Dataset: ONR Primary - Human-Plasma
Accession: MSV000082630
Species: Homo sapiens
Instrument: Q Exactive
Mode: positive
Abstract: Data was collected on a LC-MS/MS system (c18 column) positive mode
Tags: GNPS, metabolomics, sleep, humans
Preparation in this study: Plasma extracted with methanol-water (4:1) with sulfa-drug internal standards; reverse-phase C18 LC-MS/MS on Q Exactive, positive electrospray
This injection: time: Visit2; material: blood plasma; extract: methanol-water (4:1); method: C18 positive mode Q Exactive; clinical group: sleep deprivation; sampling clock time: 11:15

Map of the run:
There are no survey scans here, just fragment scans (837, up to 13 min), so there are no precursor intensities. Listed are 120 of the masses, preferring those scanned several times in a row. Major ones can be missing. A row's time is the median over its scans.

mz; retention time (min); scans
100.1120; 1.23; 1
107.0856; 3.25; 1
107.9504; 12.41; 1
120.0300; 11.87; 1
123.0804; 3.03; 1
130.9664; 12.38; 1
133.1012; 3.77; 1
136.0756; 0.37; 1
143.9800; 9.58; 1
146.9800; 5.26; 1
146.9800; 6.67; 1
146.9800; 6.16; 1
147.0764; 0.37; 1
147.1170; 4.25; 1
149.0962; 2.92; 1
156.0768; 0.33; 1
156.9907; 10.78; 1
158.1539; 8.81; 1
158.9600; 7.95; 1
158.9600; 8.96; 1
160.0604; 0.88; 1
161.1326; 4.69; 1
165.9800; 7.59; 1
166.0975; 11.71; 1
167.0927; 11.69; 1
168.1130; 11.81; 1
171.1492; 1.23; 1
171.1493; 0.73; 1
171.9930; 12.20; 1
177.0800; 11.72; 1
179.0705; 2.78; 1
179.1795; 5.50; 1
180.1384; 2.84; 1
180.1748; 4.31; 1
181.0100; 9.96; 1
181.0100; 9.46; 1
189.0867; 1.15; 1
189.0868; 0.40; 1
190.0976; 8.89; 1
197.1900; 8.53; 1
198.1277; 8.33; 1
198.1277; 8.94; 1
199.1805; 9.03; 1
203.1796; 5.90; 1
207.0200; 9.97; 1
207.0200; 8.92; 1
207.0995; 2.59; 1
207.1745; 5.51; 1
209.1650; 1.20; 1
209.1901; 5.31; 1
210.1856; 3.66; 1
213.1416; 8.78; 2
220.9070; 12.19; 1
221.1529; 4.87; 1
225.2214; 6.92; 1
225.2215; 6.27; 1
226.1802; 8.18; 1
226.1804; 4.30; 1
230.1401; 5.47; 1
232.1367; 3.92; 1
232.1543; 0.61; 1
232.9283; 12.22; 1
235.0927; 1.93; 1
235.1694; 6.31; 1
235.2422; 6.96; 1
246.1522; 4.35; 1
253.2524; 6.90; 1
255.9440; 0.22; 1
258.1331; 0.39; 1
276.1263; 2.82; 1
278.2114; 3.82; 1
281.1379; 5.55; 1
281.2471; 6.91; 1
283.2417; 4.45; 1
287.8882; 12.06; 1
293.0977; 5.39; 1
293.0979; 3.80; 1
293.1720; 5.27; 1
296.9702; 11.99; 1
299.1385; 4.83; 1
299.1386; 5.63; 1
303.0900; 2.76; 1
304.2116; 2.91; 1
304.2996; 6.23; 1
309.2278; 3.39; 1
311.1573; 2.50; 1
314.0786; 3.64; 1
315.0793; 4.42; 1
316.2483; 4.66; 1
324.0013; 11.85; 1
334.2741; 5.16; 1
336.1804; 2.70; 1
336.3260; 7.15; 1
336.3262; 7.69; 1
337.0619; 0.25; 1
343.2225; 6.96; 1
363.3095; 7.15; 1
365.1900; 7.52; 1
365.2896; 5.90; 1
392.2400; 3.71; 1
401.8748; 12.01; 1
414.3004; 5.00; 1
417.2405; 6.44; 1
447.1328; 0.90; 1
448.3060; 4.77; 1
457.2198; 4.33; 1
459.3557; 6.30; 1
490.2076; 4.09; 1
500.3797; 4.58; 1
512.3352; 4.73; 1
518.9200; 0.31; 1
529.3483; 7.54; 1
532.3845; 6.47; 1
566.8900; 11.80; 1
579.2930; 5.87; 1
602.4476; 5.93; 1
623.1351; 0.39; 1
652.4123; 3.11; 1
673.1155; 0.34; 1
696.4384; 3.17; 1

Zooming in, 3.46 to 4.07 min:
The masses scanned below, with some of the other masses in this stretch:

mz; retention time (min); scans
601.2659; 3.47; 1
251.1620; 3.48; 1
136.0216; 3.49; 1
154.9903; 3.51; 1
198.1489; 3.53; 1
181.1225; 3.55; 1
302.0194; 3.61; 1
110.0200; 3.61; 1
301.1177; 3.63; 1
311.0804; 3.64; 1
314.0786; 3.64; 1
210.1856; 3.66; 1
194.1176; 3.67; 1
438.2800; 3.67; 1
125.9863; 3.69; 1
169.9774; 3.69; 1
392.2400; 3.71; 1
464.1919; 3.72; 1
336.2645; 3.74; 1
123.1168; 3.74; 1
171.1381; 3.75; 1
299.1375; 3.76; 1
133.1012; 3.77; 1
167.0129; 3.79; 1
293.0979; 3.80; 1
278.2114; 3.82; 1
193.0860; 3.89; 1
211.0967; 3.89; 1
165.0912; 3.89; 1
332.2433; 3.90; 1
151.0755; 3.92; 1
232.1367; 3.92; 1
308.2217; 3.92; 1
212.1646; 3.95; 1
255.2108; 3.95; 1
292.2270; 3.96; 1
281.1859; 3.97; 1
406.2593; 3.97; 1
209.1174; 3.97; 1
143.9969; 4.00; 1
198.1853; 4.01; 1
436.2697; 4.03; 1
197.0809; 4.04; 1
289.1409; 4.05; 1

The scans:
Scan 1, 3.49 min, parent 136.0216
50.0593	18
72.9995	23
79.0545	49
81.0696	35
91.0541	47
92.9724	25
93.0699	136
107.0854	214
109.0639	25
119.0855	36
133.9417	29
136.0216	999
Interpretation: Unknown.

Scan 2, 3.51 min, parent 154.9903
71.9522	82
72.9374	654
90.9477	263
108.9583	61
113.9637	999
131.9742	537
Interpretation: Likely inorganic or metal-containing ion. Confidence 0.80.

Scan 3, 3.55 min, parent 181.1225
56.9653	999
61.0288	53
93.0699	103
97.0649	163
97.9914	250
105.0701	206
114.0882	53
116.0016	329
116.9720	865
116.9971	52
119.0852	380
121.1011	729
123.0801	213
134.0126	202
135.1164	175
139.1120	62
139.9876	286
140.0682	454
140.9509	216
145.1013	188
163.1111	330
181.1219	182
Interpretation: Ion formula C11H17O2+; adduct and structure open. Another ion of the same compound would help confirm this. Much of the strong signal is not assigned to this ion.

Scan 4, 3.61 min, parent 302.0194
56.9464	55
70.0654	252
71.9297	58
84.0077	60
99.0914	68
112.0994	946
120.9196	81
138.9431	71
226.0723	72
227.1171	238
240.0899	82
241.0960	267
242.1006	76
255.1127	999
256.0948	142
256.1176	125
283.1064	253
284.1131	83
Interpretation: Fragments with one fitting formula: 99.0914 C5H11N2+, 84.0077 C3H2NO2+, 70.0654 C4H8N+. Often a marker: 70.0654 (proline immonium); isomers are possible.

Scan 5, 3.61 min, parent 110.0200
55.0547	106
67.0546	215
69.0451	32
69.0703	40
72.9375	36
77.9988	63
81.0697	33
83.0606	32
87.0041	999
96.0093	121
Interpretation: Likely inorganic or metal-containing ion. This scan alone may not settle the call. Confidence 0.90.

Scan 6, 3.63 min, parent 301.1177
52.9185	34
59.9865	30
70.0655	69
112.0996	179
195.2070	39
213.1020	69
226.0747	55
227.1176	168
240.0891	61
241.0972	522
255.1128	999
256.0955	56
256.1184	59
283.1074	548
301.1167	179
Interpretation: Ion C16H17N2O4+, likely [M+H]+ of C16H16N2O4; structure open. Confidence 0.88.
Chance of each structure for C16H16N2O4 [M+H]+: C=CC1=C(C)C(=CC2=NC(=O)C(CCC(=O)O)=C2C)NC1=O (16%) | not listed (84%)
Peak formulas, by exact mass: 301.1167: precursor | 283.1074: C16H15N2O3+ (loss of H2O) | 255.1128: C15H15N2O2+ (loss of CH2O2) | 241.0972: C14H13N2O2+ (loss of C2H4O2) | 227.1176: C14H15N2O+ (loss of C2H2O3) | 213.1020: C13H13N2O+ (loss of C3H4O3) | 70.0655: C4H8N+

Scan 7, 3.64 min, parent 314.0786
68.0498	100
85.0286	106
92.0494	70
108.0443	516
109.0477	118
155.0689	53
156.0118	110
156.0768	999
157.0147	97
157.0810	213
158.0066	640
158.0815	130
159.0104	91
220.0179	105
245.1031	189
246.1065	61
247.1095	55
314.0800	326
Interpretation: Fragments with one fitting formula: 158.0815 C7H12NO3+, 156.0768 C6H10N3O2+, 108.0443 C6H6NO+, 92.0494 C6H6N+, 85.0286 C4H5O2+, 68.0498 C4H6N+.

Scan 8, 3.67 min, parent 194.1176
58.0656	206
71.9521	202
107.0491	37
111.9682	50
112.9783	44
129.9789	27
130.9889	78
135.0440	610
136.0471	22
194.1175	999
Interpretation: Ion C11H16NO2+, likely [M]+ of C11H16NO2; structure open. Confidence 0.81.
Chance of each structure for C11H16NO2 [M]+: (4-carboxyphenyl)methyl-trimethylazanium, C[N+](C)(C)Cc1ccc(C(=O)O)cc1 (48%) | (3-carboxyphenyl)methyl-trimethylazanium, C[N+](C)(C)Cc1cccc(C(=O)O)c1 (3%) | not listed (49%)
Peak formulas, by exact mass: 194.1175: precursor | 135.0440: C8H7O2+ (loss of C3H9N) | 107.0491: C7H7O+ (loss of C4H9NO) | 58.0656: C3H8N+ (loss of C8H8O2)

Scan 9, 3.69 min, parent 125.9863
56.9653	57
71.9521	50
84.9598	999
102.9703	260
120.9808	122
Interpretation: Probably not a sample metabolite as such: calcium adduct ion, CaC3H4NO2+. Confidence 0.65.

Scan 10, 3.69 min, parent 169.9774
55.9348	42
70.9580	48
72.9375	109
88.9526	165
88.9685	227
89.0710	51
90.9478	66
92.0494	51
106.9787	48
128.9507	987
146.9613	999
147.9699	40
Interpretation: Likely inorganic or metal-containing ion. Confidence 0.80.

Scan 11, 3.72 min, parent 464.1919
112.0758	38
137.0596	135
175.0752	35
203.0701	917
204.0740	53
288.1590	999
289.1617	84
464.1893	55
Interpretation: Ion C23H30NO9+, likely [M+H]+ of C23H29NO9; structure open. Confidence 0.99. Likely class: Organooxygen compounds.
Chance of each structure for C23H29NO9 [M+H]+: COc1cc(C=CC=CC(=O)N2CCCCC2)ccc1OC1OC(C(=O)O)C(O)C(O)C1O (in silico) (21%) | COc1ccc(C=CC=CC(=O)N2CCCCC2)cc1OC1OC(C(=O)O)C(O)C(O)C1O (in silico) (3%) | not listed (76%)
Peak formulas, by exact mass: 464.1893: precursor | 288.1590: C17H22NO3+ (loss of C6H8O6) | 203.0701: C12H11O3+ | 137.0596: C8H9O2+

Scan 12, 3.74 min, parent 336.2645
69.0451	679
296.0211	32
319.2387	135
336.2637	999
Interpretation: Ion C19H34N3O2+, likely [M+H]+ of C19H33N3O2; structure open. Confidence 0.97.
Peak formulas, by exact mass: 336.2637: precursor | 319.2387: C19H31N2O2+ (loss of NH3) | 69.0451: C3H5N2+

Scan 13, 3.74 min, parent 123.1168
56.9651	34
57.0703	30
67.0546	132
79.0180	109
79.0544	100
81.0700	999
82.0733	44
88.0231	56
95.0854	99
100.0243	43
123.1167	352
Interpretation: Ion formula C9H15+; adduct and structure open. Confidence 1.00.
Peak formulas, by exact mass: 123.1167: precursor | 95.0854: C7H11+ (loss of C2H4) | 81.0700: C6H9+ (loss of C3H6) | 79.0544: C6H7+ (loss of C3H8) | 67.0546: C5H7+ (loss of C4H8)

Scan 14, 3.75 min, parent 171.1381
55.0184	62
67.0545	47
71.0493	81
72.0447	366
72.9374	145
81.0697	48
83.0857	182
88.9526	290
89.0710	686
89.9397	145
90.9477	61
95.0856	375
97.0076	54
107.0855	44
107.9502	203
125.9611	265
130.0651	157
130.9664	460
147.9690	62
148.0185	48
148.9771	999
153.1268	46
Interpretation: Ion C10H19O2+, likely [M+H]+ of C10H18O2; structure open. Much of the strong signal is not assigned to this ion.

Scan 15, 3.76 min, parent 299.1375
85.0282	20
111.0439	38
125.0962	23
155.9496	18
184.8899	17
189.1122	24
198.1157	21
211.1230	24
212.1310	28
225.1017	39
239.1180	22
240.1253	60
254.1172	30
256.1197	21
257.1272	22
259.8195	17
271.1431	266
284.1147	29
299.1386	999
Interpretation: Ion C17H19N2O3+, likely [M+H]+ of C17H18N2O3; structure open. Confidence 0.71.
Peak formulas, by exact mass: 299.1386: precursor | 284.1147: C16H16N2O3+• | 271.1431: C16H19N2O2+ (loss of CO) | 254.1172: C16H16NO2+ (loss of CH3NO) | 240.1253: C15H16N2O+• | 239.1180: C15H15N2O+ (loss of C2H4O2) | 225.1017: C14H13N2O+ (loss of C3H6O2) | 212.1310: C14H16N2+• | 211.1230: C14H15N2+ (loss of C3H4O3) | 125.0962: C8H13O+ (loss of C9H6N2O2) | 111.0439: C6H7O2+ (loss of C11H12N2O) | 85.0282: C4H5O2+

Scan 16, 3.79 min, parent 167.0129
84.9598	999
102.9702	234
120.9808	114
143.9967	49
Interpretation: Likely inorganic or metal-containing ion. Confidence 0.80.

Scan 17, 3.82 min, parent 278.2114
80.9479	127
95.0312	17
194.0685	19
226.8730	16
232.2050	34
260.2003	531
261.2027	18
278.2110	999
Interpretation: Ion C17H28NO2+, likely [M+H]+ of C17H27NO2; structure open. Confidence 0.84.
Peak formulas, by exact mass: 278.2110: precursor | 260.2003: C17H26NO+ (loss of H2O) | 232.2050: C16H26N+ (loss of CH2O2)

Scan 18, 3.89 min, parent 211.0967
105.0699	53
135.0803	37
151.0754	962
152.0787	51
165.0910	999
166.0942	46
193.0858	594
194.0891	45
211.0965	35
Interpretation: Tentatively 3-(3,5-dimethoxyphenyl)propanoic acid, COc1cc(CCC(=O)O)cc(OC)c1 or a related isomer (C11H14O4, [M+H]+). Confidence 0.51.
Chance of each structure for C11H14O4 [M+H]+: 3-(3,5-dimethoxyphenyl)propanoic acid, COc1cc(CCC(=O)O)cc(OC)c1 (38%) | not listed (62%)
Peak formulas, by exact mass: 211.0965: precursor | 193.0858: C11H13O3+ (loss of H2O) | 165.0910: C10H13O2+ (loss of CH2O2) | 151.0754: C9H11O2+ (loss of C2H4O2) | 105.0699: C8H9+ (loss of C3H6O4)

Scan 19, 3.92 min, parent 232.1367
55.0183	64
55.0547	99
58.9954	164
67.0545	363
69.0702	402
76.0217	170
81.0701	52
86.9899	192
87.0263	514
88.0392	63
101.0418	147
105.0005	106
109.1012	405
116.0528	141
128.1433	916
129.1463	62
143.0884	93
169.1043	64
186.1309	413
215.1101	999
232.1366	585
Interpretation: [M+H]+ of C11H21NO2S, probably 2-heptyl-1,3-thiazolidine-4-carboxylic acid, CCCCCCCC1NC(C(=O)O)CS1. Confidence 0.71. Likely class: Carboxylic acids and derivatives.
Chance of each structure for C11H21NO2S [M+H]+: 2-heptyl-1,3-thiazolidine-4-carboxylic acid, CCCCCCCC1NC(C(=O)O)CS1 (71%) | 2-heptan-3-yl-1,3-thiazolidine-4-carboxylic acid, CCCCC(CC)C1NC(C(=O)O)CS1 (3%) | not listed (26%)
Peak formulas, by exact mass: 232.1366: precursor | 215.1101: C11H19O2S+ (loss of NH3) | 186.1309: C10H20NS+ (loss of CH2O2) | 169.1043: C10H17S+ (loss of CH5NO2) | 143.0884: C8H15S+ (loss of C3H7NO2) | 128.1433: C8H18N+ (loss of C3H4O2S) | 116.0528: C5H10NS+ (loss of C6H12O2) | 109.1012: C8H13+ (loss of C3H9NO2S) | 105.0005: C3H5O2S+ (loss of C8H17N) | 101.0418: C5H9S+ (loss of C6H13NO2) | 88.0392: C3H6NO2+ (loss of C8H16S) | 87.0263: C4H7S+ (loss of C7H15NO2) | 86.9899: C3H3OS+ (loss of C8H19NO) | 81.0701: C6H9+ (loss of C5H13NO2S) | 76.0217: C2H6NS+ (loss of C9H16O2) | 69.0702: C5H9+ (loss of C6H13NO2S) | 67.0545: C5H7+ (loss of C6H15NO2S) | 58.9954: C2H3S+ (loss of C9H19NO2) | 55.0547: C4H7+ (loss of C7H15NO2S) | 55.0183: C3H3O+ (loss of C8H19NOS)

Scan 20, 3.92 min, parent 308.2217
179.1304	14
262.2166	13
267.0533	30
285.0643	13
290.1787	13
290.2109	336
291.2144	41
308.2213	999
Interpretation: Ion formula C18H30NO3+; adduct and structure open. This scan alone may not settle the call. Confidence 0.97.
Chance of each structure for C18H29NO3 [M+H]+: O=C(O)CC1(CN2CC3(CCCCC3)CC2=O)CCCCC1 (14%) | not listed (86%)
Peak formulas, by exact mass: 308.2213: precursor | 290.2109: C18H28NO2+ (loss of H2O)

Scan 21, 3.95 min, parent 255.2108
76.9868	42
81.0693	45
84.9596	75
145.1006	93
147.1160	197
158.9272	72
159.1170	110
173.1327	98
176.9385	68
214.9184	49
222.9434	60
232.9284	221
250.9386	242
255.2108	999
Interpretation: Ion formula C19H27+; adduct and structure open. This scan alone may not settle the call.

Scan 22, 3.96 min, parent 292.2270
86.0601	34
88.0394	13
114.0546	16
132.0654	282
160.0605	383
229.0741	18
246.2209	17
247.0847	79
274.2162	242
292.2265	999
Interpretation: Ion formula probably C18H30NO2+.

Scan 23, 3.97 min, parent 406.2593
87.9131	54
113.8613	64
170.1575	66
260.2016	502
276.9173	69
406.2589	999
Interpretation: Ion formula probably C23H36NO5+. This scan alone may not settle the call. Confidence 0.75.
Peak formulas, by exact mass: 406.2589: precursor | 260.2016: C17H26NO+ (loss of C6H10O4)

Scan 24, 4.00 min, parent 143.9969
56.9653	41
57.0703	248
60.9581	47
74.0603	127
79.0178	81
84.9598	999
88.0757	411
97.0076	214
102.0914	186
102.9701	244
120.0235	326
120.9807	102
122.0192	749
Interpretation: Fragments with one fitting formula: 79.0178 C5H3O+.

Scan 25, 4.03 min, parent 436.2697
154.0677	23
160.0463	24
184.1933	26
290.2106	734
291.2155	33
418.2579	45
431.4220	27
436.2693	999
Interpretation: Ion C24H38NO6+, likely [M+H]+ of C24H37NO6; structure open. Confidence 0.76.
Peak formulas, by exact mass: 436.2693: precursor | 418.2579: C24H36NO5+ (loss of H2O) | 290.2106: C18H28NO2+ (loss of C6H10O4)

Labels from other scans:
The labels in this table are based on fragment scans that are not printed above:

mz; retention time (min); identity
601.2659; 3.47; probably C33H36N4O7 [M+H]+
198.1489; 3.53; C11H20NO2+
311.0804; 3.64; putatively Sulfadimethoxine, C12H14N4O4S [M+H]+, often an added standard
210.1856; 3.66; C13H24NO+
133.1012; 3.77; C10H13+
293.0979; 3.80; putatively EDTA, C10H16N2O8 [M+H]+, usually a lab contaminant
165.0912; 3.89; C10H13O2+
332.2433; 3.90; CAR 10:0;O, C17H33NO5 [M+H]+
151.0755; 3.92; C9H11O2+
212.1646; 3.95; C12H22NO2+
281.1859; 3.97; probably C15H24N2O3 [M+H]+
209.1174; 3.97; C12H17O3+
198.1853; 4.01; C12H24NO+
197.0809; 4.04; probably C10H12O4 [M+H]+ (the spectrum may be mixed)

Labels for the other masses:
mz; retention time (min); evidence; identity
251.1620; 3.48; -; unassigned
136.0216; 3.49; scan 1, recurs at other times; unassigned (perhaps background, or a peak's tail)
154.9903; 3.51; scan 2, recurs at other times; probably an inorganic or metal-containing ion (perhaps background, or a peak's tail)
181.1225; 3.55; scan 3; probably C11H17O2+ (the spectrum may be mixed)
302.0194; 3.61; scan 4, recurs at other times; unassigned (perhaps background, or a peak's tail)
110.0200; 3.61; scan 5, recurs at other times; probably an inorganic or metal-containing ion (perhaps background, or a peak's tail)
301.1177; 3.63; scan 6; probably C16H16N2O4 [M+H]+
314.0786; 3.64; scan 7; unassigned
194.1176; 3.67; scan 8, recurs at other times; probably C11H16NO2 [M]+ (perhaps background, or a peak's tail)
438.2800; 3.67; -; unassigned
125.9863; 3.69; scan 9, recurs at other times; probably a calcium adduct ion (perhaps background, or a peak's tail)
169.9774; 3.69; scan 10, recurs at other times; probably an inorganic or metal-containing ion (perhaps background, or a peak's tail)
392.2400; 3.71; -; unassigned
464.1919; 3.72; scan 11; probably C23H29NO9 [M+H]+
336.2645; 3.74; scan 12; probably C19H33N3O2 [M+H]+
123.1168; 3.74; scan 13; C9H15+
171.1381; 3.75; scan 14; probably C10H18O2 [M+H]+ (the spectrum may be mixed)
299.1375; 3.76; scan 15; probably C17H18N2O3 [M+H]+
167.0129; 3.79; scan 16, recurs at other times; probably an inorganic or metal-containing ion (perhaps background, or a peak's tail)
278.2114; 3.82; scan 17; probably C17H27NO2 [M+H]+
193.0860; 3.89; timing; probably [M+H-H2O]+ of the molecule that gives 211.0967 (tentatively 3-(3,5-dimethoxyphenyl)propanoic acid or an isomer)
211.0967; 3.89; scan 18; tentatively 3-(3,5-dimethoxyphenyl)propanoic acid or an isomer, C11H14O4 [M+H]+
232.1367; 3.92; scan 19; likely 2-heptyl-1,3-thiazolidine-4-carboxylic acid, C11H21NO2S [M+H]+
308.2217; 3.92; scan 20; probably C18H30NO3+
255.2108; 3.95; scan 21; probably C19H27+
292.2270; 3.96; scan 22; tentatively C18H30NO2+
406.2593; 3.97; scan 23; tentatively C23H36NO5+
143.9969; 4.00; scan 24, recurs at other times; unassigned (perhaps background, or a peak's tail)
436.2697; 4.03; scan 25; probably C24H37NO6 [M+H]+
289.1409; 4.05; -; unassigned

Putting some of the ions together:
- At 3.89 min, 2 masses probably come from one molecule, tentatively 3-(3,5-dimethoxyphenyl)propanoic acid or an isomer (C11H14O4): 211.0967 [M+H]+ and 193.0860 [M+H-H2O]+.